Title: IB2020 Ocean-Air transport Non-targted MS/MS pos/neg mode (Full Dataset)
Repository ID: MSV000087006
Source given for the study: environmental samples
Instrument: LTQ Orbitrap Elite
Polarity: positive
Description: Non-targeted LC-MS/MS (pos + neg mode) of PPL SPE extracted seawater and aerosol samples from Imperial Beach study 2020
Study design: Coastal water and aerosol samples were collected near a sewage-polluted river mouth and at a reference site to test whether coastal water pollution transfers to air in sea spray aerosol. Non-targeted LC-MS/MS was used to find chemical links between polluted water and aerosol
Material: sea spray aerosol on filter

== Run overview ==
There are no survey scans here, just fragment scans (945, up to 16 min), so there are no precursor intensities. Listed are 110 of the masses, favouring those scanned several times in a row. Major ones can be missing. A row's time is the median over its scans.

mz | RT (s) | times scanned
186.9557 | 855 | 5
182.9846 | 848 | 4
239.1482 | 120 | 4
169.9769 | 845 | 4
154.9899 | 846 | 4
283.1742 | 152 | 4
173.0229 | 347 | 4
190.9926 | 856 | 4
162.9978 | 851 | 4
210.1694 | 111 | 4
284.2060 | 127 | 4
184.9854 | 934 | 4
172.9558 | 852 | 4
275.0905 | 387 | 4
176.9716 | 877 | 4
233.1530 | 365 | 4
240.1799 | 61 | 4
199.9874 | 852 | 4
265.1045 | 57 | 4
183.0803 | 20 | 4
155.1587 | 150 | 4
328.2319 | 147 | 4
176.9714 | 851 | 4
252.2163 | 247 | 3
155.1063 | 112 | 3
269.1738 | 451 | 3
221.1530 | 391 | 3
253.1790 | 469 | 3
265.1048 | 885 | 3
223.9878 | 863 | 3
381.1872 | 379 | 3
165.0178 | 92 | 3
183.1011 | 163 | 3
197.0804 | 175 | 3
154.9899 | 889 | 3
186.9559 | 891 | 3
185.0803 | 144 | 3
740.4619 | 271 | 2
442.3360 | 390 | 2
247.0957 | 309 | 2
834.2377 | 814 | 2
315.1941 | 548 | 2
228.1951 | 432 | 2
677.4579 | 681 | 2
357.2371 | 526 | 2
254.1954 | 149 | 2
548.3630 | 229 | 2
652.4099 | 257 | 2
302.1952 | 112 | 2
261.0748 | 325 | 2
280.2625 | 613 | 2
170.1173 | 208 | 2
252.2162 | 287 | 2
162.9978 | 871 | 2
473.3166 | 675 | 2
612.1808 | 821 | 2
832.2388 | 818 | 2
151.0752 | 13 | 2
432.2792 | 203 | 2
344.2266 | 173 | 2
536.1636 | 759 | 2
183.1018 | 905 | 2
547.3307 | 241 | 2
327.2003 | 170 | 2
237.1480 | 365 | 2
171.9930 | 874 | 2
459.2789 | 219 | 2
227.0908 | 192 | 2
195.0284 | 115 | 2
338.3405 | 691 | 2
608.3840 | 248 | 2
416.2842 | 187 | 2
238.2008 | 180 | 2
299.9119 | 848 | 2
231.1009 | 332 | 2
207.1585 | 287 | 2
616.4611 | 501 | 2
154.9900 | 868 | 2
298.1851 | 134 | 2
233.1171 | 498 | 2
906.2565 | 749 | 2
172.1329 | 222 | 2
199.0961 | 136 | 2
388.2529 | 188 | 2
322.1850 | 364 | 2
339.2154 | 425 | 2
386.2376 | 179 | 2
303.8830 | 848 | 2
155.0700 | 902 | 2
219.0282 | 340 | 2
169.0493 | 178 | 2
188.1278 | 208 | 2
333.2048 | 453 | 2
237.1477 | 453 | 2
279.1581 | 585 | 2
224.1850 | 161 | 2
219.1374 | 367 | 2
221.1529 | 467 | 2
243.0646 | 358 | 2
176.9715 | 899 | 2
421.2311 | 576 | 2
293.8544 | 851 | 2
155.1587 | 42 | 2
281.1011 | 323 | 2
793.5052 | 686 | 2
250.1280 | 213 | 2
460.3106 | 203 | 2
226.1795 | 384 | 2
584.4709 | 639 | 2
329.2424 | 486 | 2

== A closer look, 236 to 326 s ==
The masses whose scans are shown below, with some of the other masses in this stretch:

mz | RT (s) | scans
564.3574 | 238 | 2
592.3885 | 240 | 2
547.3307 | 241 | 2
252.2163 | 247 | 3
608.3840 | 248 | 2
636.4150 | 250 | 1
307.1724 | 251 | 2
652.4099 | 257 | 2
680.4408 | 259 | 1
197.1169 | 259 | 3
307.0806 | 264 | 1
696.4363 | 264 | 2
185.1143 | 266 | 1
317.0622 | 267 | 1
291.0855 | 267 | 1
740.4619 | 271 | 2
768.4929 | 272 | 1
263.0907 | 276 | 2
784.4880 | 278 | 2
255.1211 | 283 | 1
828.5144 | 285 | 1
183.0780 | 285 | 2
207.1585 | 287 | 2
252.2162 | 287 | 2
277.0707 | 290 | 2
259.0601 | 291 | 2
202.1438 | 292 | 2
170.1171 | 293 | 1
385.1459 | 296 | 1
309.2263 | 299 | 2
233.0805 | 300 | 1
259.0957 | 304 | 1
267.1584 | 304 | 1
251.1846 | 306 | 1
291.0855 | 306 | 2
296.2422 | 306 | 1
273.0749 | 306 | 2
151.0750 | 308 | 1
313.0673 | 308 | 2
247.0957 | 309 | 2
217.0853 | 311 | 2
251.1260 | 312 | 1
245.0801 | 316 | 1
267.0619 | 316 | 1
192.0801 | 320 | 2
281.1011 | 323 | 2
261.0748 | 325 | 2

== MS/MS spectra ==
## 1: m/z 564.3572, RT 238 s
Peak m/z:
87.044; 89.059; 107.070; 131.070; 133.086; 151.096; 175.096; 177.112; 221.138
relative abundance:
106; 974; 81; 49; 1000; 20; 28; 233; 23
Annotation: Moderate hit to dodecaethylene glycol, OCCOCCOCCOCCOCCOCCOCCOCCOCCOCCOCCOCCO; C24H50O13 as [M+NH4]+. The formula is firmer than the structure. Belongs to Organooxygen compounds.
Annotated peaks:
- m/z 87.044 C4H7O2+
- m/z 89.059 C4H9O2+
- m/z 131.070 C6H11O3+
- m/z 133.086 C6H13O3+
- m/z 175.096 C8H15O4+
- m/z 177.112 C8H17O4+
- m/z 221.138 C10H21O5+

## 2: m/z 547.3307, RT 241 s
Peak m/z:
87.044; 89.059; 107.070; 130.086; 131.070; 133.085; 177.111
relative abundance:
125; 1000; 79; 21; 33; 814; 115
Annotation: Appears at about the same time as scan 1, and the two masses fit one molecule, C24H50O13, as [M+NH4]+ there and [M+H]+ here. [M+H]+ of C24H50O13, probably dodecaethylene glycol, OCCOCCOCCOCCOCCOCCOCCOCCOCCOCCOCCOCCO. (p = 0.84). Likely class: Organooxygen compounds.
Structure candidates for C24H50O13 [M+H]+, most likely first:
- dodecaethylene glycol, OCCOCCOCCOCCOCCOCCOCCOCCOCCOCCOCCOCCO 84%
- not listed 16%
Annotated peaks:
- m/z 87.044 C4H7O2+
- m/z 89.059 C4H9O2+
- m/z 107.070 C4H11O3+
- m/z 133.085 C6H13O3+
- m/z 177.111 C8H17O4+

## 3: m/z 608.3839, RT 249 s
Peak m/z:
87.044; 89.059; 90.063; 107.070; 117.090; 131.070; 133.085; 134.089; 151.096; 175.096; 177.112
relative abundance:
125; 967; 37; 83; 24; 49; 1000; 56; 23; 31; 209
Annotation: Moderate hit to HO-PEG13-OH, OCCOCCOCCOCCOCCOCCOCCOCCOCCOCCOCCOCCOCCO; C26H54O14 as [M+NH4]+. The formula is firmer than the structure.
Annotated peaks:
- m/z 87.044 C4H7O2+
- m/z 89.059 C4H9O2+
- m/z 117.090 C6H13O2+
- m/z 133.085 C6H13O3+
- m/z 177.112 C8H17O4+

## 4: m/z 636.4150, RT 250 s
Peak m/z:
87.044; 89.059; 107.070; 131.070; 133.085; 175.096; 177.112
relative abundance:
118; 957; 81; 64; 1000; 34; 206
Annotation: Likely formula C28H58O14 ([M+NH4]+, ion C28H62NO14+). (p = 0.94). Likely class: Organooxygen compounds.
Structure candidates for C28H58O14 [M+NH4]+, most likely first:
- CCOCCOCCOCCOCCOCCOCCOCCOCCOCCOCCOCCOCCOCCO 19%
- OCCOCCOCCOCCOCCOCCOCCCCOCCOCCOCCOCCOCCOCCO (in silico) 13%
- not listed 68%
Annotated peaks:
- m/z 87.044 C4H7O2+
- m/z 89.059 C4H9O2+
- m/z 107.070 C4H11O3+
- m/z 131.070 C6H11O3+
- m/z 133.085 C6H13O3+
- m/z 177.112 C8H17O4+

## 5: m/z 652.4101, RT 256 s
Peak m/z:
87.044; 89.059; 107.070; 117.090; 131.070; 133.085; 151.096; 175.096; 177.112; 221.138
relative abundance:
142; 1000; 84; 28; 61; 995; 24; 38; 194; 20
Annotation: Formula C28H58O15, ion [M+NH4]+. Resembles HO-PEG14-OH (OCCOCCOCCOCCOCCOCCOCCOCCOCCOCCOCCOCCOCCOCCO) but not peak for peak; possibly an isomer.
Annotated peaks:
- m/z 87.044 C4H7O2+
- m/z 89.059 C4H9O2+
- m/z 117.090 C6H13O2+
- m/z 131.070 C6H11O3+
- m/z 133.085 C6H13O3+
- m/z 175.096 C8H15O4+
- m/z 177.112 C8H17O4+
- m/z 221.138 C10H21O5+

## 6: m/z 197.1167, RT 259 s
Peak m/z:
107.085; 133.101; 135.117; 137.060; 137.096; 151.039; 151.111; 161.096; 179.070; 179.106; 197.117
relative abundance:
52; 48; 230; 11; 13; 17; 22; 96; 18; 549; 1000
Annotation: [M+H]+, C11H16O3, CC1(C)CC(O)CC2(C)OC(=O)C=C12, Loliolide [level 2]. Compound class: Organoheterocyclic compounds > Benzofurans.
Annotated peaks:
- m/z 107.085 C8H11+ loss of C3H6O3
- m/z 133.101 C10H13+ loss of CH2O2 + H2O
- m/z 135.117 C10H15+ loss of CH2O3
- m/z 137.060 C8H9O2+ loss of C3H8O
- m/z 137.096 C9H13O+ loss of C2H4O2
- m/z 151.111 C10H15O+ loss of CH2O2
- m/z 161.096 C11H13O+ loss of 2 H2O
- m/z 179.106 C11H15O2+ loss of H2O
- m/z 197.117 C11H17O3+ precursor

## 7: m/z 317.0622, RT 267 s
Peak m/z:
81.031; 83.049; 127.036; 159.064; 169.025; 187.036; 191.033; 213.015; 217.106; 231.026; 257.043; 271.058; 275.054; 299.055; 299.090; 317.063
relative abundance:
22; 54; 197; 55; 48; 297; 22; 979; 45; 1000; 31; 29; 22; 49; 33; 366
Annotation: Likely formula C14H14O7 ([M+Na]+, ion C14H14NaO7+). (p = 0.94).
Annotated peaks:
- m/z 83.049 C5H7O+
- m/z 127.036 C4H8NaO3+
- m/z 159.064 C7H11O4+
- m/z 169.025 C9H6NaO2+
- m/z 187.036 C9H8NaO3+
- m/z 213.015 C10H6NaO4+
- m/z 231.026 C10H8NaO5+ loss of C4H6O2
- m/z 317.063 C14H14NaO7+ precursor

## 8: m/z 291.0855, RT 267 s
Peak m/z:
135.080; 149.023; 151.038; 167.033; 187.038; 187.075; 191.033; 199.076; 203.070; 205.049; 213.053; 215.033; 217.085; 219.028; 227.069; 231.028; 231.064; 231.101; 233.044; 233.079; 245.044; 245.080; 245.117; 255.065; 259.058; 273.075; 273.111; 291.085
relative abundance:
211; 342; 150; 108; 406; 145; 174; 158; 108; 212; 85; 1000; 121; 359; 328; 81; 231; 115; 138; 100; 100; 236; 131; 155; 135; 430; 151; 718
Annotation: Likely formula C15H14O6 ([M+H]+, ion C15H15O6+). (p = 0.96).
Annotated peaks:
- m/z 135.080 C9H11O+
- m/z 149.023 C8H5O3+
- m/z 151.038 C8H7O3+
- m/z 167.033 C8H7O4+
- m/z 187.038 C11H7O3+
- m/z 187.075 C12H11O2+
- m/z 191.033 C10H7O4+
- m/z 203.070 C12H11O3+ loss of C3H4O3
- m/z 205.049 C11H9O4+ loss of C4H6O2
- m/z 213.053 C13H9O3+ loss of C2H6O3
- m/z 215.033 C12H7O4+ loss of C3H8O2
- m/z 217.085 C13H13O3+ loss of C2H2O3
- m/z 219.028 C11H7O5+ loss of C4H8O
- m/z 227.069 C14H11O3+ loss of CH2O2 + H2O
- m/z 231.028 C12H7O5+ loss of C3H8O
- m/z 231.064 C13H11O4+ loss of C2H4O2
- m/z 233.044 C12H9O5+ loss of C3H6O
- m/z 233.079 C13H13O4+ loss of C2H2O2
- m/z 245.044 C13H9O5+ loss of C2H6O
- m/z 245.080 C14H13O4+ loss of CH2O2
- m/z 255.065 C15H11O4+ loss of 2 H2O
- m/z 273.075 C15H13O5+ loss of H2O
- m/z 291.085 C15H15O6+ precursor

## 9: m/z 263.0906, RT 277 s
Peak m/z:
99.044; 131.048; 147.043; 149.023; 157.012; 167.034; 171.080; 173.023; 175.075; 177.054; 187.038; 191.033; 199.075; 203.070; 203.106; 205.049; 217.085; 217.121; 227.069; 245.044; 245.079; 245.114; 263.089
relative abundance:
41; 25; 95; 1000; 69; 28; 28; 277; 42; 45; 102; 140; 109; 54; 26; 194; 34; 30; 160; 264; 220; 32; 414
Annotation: Ion formula C14H15O5+; adduct and structure open. (p = 1.00).
Annotated peaks:
- m/z 99.044 C5H7O2+
- m/z 147.043 C9H7O2+
- m/z 149.023 C8H5O3+
- m/z 157.012 C6H5O5+
- m/z 175.075 C11H11O2+ loss of C3H4O3
- m/z 177.054 C10H9O3+ loss of C4H6O2
- m/z 187.038 C11H7O3+ loss of C3H8O2
- m/z 191.033 C10H7O4+ loss of C4H8O
- m/z 199.075 C13H11O2+ loss of CH2O2 + H2O
- m/z 203.070 C12H11O3+ loss of C2H4O2
- m/z 205.049 C11H9O4+ loss of C3H6O
- m/z 227.069 C14H11O3+ loss of 2 H2O
- m/z 245.079 C14H13O4+ loss of H2O
- m/z 263.089 C14H15O5+ precursor

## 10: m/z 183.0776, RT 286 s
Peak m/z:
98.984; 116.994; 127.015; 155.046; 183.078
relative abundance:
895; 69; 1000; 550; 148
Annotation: C6H15O4P, seen as [M+H]+; assigned to Triethyl phosphate, CCOP(=O)(OCC)OCC. (p = 0.98). Likely class: Organic phosphoric acids and derivatives.
Structure candidates for C6H15O4P [M+H]+, most likely first:
- Triethyl phosphate, CCOP(=O)(OCC)OCC 98%
- not listed 2%
Annotated peaks:
- m/z 98.984 H4O4P+ loss of C6H12
- m/z 127.015 C2H8O4P+ loss of C4H8
- m/z 155.046 C4H12O4P+ loss of C2H4
- m/z 183.078 C6H16O4P+ precursor

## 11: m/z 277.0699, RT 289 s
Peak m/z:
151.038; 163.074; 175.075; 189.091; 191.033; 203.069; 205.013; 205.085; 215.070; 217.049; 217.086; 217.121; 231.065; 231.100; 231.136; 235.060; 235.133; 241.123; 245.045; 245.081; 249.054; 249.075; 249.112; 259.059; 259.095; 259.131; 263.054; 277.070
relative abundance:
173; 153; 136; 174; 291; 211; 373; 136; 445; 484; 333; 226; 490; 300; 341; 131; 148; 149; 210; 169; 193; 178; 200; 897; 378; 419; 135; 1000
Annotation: Ion formula C14H13O6+; adduct and structure open. (p = 1.00).
Annotated peaks:
- m/z 151.038 C8H7O3+
- m/z 163.074 C10H11O2+
- m/z 175.075 C11H11O2+
- m/z 189.091 C12H13O2+ loss of C2O4
- m/z 191.033 C10H7O4+ loss of C4H6O2
- m/z 203.069 C12H11O3+ loss of C2H2O3
- m/z 205.085 C12H13O3+ loss of C2O3
- m/z 215.070 C13H11O3+ loss of CH2O3
- m/z 217.049 C12H9O4+ loss of C2H4O2
- m/z 231.065 C13H11O4+ loss of CH2O2
- m/z 235.060 C12H11O5+ loss of C2H2O
- m/z 249.075 C13H13O5+ loss of CO
- m/z 259.059 C14H11O5+ loss of H2O
- m/z 263.054 C13H11O6+ loss of CH2
- m/z 277.070 C14H13O6+ precursor

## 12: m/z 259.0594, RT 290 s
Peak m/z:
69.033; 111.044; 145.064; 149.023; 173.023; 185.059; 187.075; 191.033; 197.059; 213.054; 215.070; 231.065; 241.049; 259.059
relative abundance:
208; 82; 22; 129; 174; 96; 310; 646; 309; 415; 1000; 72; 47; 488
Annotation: Ion formula C14H11O5+; adduct and structure open. (p = 1.00).
Annotated peaks:
- m/z 69.033 C4H5O+
- m/z 111.044 C6H7O2+
- m/z 149.023 C8H5O3+
- m/z 185.059 C12H9O2+ loss of C2H2O3
- m/z 187.075 C12H11O2+ loss of C2O3
- m/z 191.033 C10H7O4+ loss of C4H4O
- m/z 197.059 C13H9O2+ loss of CH2O3
- m/z 213.054 C13H9O3+ loss of CH2O2
- m/z 215.070 C13H11O3+ loss of CO2
- m/z 231.065 C13H11O4+ loss of CO
- m/z 241.049 C14H9O4+ loss of H2O
- m/z 259.059 C14H11O5+ precursor

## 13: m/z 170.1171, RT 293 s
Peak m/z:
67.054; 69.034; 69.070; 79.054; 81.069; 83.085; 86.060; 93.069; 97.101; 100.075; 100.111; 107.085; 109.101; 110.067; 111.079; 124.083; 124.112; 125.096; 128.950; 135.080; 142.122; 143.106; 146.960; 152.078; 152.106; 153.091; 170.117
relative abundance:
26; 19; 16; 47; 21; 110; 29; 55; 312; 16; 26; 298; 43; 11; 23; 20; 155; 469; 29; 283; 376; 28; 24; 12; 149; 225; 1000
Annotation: Ion formula C9H16NO2+; adduct and structure open. Possibly formed in the source. (p = 1.00).
Annotated peaks:
- m/z 67.054 C5H7+
- m/z 69.034 C4H5O+
- m/z 79.054 C6H7+ loss of C3H9NO2
- m/z 81.069 C6H9+ loss of C3H7NO2
- m/z 83.085 C6H11+ loss of C3H5NO2
- m/z 86.060 C4H8NO+ loss of C5H8O
- m/z 93.069 C7H9+ loss of C2H7NO2
- m/z 97.101 C7H13+ loss of C2H3NO2
- m/z 100.111 C6H14N+ loss of C3H2O2
- m/z 107.085 C8H11+ loss of CH5NO2
- m/z 109.101 C8H13+ loss of CH3NO2
- m/z 111.079 C7H11O+ loss of C2H5NO
- m/z 124.112 C8H14N+ loss of CH2O2
- m/z 125.096 C8H13O+ loss of CH3NO
- m/z 135.080 C9H11O+ loss of H2O + NH3
- m/z 142.122 C8H16NO+ loss of CO
- m/z 143.106 C8H15O2+ loss of HCN
- m/z 152.106 C9H14NO+ loss of H2O
- m/z 153.091 C9H13O2+ loss of NH3
- m/z 170.117 C9H16NO2+ precursor

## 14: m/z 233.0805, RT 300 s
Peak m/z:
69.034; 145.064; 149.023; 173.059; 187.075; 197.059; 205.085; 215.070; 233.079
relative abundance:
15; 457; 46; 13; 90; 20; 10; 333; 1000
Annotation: Likely formula C13H12O4 ([M+H]+, ion C13H13O4+). (p = 0.94).
Annotated peaks:
- m/z 145.064 C10H9O+ loss of C3H4O3
- m/z 149.023 C8H5O3+ loss of C5H8O
- m/z 187.075 C12H11O2+ loss of CH2O2
- m/z 197.059 C13H9O2+ loss of 2 H2O
- m/z 215.070 C13H11O3+ loss of H2O
- m/z 233.079 C13H13O4+ precursor

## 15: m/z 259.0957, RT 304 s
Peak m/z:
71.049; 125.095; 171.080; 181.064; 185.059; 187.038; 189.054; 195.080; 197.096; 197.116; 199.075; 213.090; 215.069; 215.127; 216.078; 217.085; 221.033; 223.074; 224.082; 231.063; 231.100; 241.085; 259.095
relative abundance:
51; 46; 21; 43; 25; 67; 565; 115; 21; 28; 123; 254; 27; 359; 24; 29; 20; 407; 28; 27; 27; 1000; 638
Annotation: Likely formula C15H14O4 ([M+H]+, ion C15H15O4+). (p = 0.95).
Annotated peaks:
- m/z 71.049 C4H7O+
- m/z 181.064 C13H9O+ loss of C2H6O3
- m/z 187.038 C11H7O3+ loss of C4H8O
- m/z 189.054 C11H9O3+ loss of C4H6O
- m/z 195.080 C14H11O+ loss of CH2O2 + H2O
- m/z 199.075 C13H11O2+ loss of C2H4O2
- m/z 213.090 C14H13O2+ loss of CH2O2
- m/z 223.074 C15H11O2+ loss of 2 H2O
- m/z 241.085 C15H13O3+ loss of H2O
- m/z 259.095 C15H15O4+ precursor

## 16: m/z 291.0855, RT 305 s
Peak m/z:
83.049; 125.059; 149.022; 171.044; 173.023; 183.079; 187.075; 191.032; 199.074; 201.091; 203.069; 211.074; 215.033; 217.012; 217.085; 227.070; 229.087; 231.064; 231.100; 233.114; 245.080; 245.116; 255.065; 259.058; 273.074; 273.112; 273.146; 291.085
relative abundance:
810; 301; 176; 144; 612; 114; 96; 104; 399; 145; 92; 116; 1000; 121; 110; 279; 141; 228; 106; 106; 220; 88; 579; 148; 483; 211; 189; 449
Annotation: Likely formula C15H14O6 ([M+H]+, ion C15H15O6+). (p = 0.96).
Annotated peaks:
- m/z 83.049 C5H7O+
- m/z 125.059 C7H9O2+
- m/z 149.022 C8H5O3+
- m/z 171.044 C11H7O2+
- m/z 183.079 C13H11O+
- m/z 187.075 C12H11O2+
- m/z 191.032 C10H7O4+
- m/z 199.074 C13H11O2+ loss of C2H4O4
- m/z 201.091 C13H13O2+ loss of C2H2O4
- m/z 203.069 C12H11O3+ loss of C3H4O3
- m/z 211.074 C14H11O2+ loss of CH4O4
- m/z 215.033 C12H7O4+ loss of C3H8O2
- m/z 217.085 C13H13O3+ loss of C2H2O3
- m/z 227.070 C14H11O3+ loss of CH2O2 + H2O
- m/z 231.064 C13H11O4+ loss of C2H4O2
- m/z 245.080 C14H13O4+ loss of CH2O2
- m/z 255.065 C15H11O4+ loss of 2 H2O
- m/z 259.058 C14H11O5+ loss of CH4O
- m/z 273.074 C15H13O5+ loss of H2O
- m/z 291.085 C15H15O6+ precursor

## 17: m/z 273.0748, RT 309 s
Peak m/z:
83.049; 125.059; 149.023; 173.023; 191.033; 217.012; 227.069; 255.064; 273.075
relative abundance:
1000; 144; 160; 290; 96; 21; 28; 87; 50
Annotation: Elutes with scan 16, and together they fit one molecule, C15H14O6, as [M+H]+ there and [M+H-H2O]+ here. The ion is then C15H13O5+.
Annotated peaks:
- m/z 83.049 C5H7O+
- m/z 125.059 C7H9O2+
- m/z 149.023 C8H5O3+
- m/z 191.033 C10H7O4+ loss of C5H6O
- m/z 255.064 C15H11O4+ loss of H2O
- m/z 273.075 C15H13O5+ precursor

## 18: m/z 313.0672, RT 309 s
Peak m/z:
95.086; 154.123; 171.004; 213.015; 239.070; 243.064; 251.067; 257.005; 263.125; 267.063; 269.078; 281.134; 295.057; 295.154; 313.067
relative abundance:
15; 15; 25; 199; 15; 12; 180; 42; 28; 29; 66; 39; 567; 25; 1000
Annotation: Appears at about the same time as scan 16, and together they fit one molecule, C15H14O6, as [M+H]+ there and [M+Na]+ here. That would make the ion C15H14NaO6+.
Annotated peaks:
- m/z 213.015 C10H6NaO4+
- m/z 251.067 C14H12NaO3+ loss of CH2O3
- m/z 257.005 C11H6NaO6+ loss of C4H8
- m/z 269.078 C14H14NaO4+ loss of CO2
- m/z 295.057 C15H12NaO5+ loss of H2O
- m/z 313.067 C15H14NaO6+ precursor

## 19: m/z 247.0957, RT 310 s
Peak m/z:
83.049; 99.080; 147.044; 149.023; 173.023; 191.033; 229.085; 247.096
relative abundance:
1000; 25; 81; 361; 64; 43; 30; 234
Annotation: Likely formula C14H14O4 ([M+H]+, ion C14H15O4+). (p = 0.98).
Annotated peaks:
- m/z 83.049 C5H7O+
- m/z 147.044 C9H7O2+
- m/z 149.023 C8H5O3+ loss of C6H10O
- m/z 191.033 C10H7O4+ loss of C4H8
- m/z 247.096 C14H15O4+ precursor

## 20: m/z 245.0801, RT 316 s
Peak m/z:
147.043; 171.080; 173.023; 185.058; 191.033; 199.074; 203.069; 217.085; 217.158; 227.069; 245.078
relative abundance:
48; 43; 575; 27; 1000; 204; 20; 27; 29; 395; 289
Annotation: Ion formula C14H13O4+; adduct and structure open. (p = 1.00).
Annotated peaks:
- m/z 147.043 C9H7O2+ loss of C5H6O2
- m/z 171.080 C12H11O+ loss of C2H2O3
- m/z 191.033 C10H7O4+ loss of C4H6
- m/z 199.074 C13H11O2+ loss of CH2O2
- m/z 227.069 C14H11O3+ loss of H2O
- m/z 245.078 C14H13O4+ precursor

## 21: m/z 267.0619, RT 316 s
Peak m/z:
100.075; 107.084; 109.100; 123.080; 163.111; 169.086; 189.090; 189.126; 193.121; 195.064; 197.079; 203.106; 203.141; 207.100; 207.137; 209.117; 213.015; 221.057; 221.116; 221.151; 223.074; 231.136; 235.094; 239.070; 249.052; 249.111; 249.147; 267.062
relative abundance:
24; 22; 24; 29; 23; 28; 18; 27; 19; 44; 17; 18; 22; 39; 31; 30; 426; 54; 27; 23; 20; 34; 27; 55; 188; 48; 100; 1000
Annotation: Ion formula C14H12NaO4+; adduct and structure open. This ion alone may not settle the call. (p = 0.98).
Annotated peaks:
- m/z 195.064 C10H11O4+ loss of C4HNa
- m/z 213.015 C10H6NaO4+ loss of C4H6
- m/z 221.057 C13H10NaO2+ loss of CH2O2
- m/z 249.052 C14H10NaO3+ loss of H2O
- m/z 267.062 C14H12NaO4+ precursor

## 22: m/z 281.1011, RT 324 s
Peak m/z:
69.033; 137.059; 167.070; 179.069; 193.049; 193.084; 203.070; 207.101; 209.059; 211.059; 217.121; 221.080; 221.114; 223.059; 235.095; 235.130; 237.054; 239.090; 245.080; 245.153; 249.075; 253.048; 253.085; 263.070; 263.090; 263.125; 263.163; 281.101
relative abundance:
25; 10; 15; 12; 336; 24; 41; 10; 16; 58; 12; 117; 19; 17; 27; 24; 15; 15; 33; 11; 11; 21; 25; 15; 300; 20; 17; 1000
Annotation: Likely formula C14H16O6 ([M+H]+, ion C14H17O6+). (p = 0.79).
Annotated peaks:
- m/z 69.033 C4H5O+
- m/z 167.070 C9H11O3+
- m/z 193.049 C10H9O4+ loss of C4H8O2
- m/z 203.070 C12H11O3+ loss of C2H6O3
- m/z 209.059 C14H9O2+
- m/z 211.059 C10H11O5+ loss of C4H6O
- m/z 221.080 C12H13O4+ loss of C2H4O2
- m/z 223.059 C11H11O5+ loss of C3H6O
- m/z 235.095 C13H15O4+ loss of CH2O2
- m/z 239.090 C12H15O5+ loss of C2H2O
- m/z 245.080 C14H13O4+ loss of 2 H2O
- m/z 263.090 C14H15O5+ loss of H2O
- m/z 281.101 C14H17O6+ precursor

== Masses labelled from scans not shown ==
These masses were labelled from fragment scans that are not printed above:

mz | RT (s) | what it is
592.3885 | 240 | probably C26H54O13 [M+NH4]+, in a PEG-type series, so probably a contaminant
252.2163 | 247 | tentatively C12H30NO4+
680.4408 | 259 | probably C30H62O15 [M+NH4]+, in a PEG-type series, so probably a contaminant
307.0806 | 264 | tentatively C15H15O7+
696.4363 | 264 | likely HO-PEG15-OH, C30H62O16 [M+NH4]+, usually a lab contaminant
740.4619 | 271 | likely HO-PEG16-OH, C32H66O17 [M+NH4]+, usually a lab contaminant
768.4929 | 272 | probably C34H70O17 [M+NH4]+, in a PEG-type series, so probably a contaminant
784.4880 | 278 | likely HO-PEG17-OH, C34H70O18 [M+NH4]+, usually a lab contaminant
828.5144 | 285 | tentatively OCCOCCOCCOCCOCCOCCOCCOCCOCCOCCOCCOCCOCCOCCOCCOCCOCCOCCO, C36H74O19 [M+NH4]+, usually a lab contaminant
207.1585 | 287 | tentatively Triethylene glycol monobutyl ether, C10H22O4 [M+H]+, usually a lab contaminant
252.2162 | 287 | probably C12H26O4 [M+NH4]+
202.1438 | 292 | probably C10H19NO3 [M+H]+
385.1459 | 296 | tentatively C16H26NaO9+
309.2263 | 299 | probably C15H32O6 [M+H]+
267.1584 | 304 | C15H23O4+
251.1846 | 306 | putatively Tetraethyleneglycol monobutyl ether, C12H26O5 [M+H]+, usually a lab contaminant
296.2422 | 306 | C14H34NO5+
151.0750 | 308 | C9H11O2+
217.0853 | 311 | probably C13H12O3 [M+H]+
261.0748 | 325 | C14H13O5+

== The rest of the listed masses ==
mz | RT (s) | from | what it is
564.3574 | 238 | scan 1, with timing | probably [M+NH4]+ of the molecule that gives 547.3307 (likely dodecaethylene glycol), usually a lab contaminant
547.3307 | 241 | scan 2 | likely dodecaethylene glycol, C24H50O13 [M+H]+, usually a lab contaminant
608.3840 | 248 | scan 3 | tentatively HO-PEG13-OH or an isomer, C26H54O14 [M+NH4]+, usually a lab contaminant
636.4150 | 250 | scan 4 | probably C28H58O14 [M+NH4]+, in a PEG-type series, so probably a contaminant
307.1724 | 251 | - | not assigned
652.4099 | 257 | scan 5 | tentatively HO-PEG14-OH or an isomer, C28H58O15 [M+NH4]+, usually a lab contaminant
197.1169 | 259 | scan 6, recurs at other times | putatively Loliolide, C11H16O3 [M+H]+ (perhaps background, or a peak's tail)
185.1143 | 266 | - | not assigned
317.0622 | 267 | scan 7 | probably C14H14O7 [M+Na]+
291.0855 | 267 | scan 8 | probably C15H14O6 [M+H]+
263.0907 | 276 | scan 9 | C14H15O5+
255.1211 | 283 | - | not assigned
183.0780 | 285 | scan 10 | Triethyl phosphate, C6H15O4P [M+H]+, usually a lab contaminant
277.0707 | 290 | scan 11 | C14H13O6+
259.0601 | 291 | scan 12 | C14H11O5+
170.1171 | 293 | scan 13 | C9H16NO2+
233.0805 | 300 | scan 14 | probably C13H12O4 [M+H]+
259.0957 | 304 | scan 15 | probably C15H14O4 [M+H]+
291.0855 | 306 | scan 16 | probably C15H14O6 [M+H]+
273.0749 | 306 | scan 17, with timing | probably [M+H-H2O]+ of the molecule that gives 291.0855 (C15H14O6)
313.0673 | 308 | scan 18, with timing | probably [M+Na]+ of the molecule that gives 291.0855 (C15H14O6)
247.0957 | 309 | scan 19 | probably C14H14O4 [M+H]+
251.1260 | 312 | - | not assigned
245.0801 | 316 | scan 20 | C14H13O4+
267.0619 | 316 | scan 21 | probably C14H12NaO4+
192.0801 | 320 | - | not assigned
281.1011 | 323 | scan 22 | probably C14H16O6 [M+H]+

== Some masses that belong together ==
- At 241 s, 2 masses probably come from one molecule, likely dodecaethylene glycol (C24H50O13), usually a lab contaminant: 547.3307 [M+H]+ and 564.3574 [M+NH4]+.
- At 306 s, 3 masses probably come from one molecule, C15H14O6: 291.0855 [M+H]+, 313.0673 [M+Na]+ and 273.0749 [M+H-H2O]+.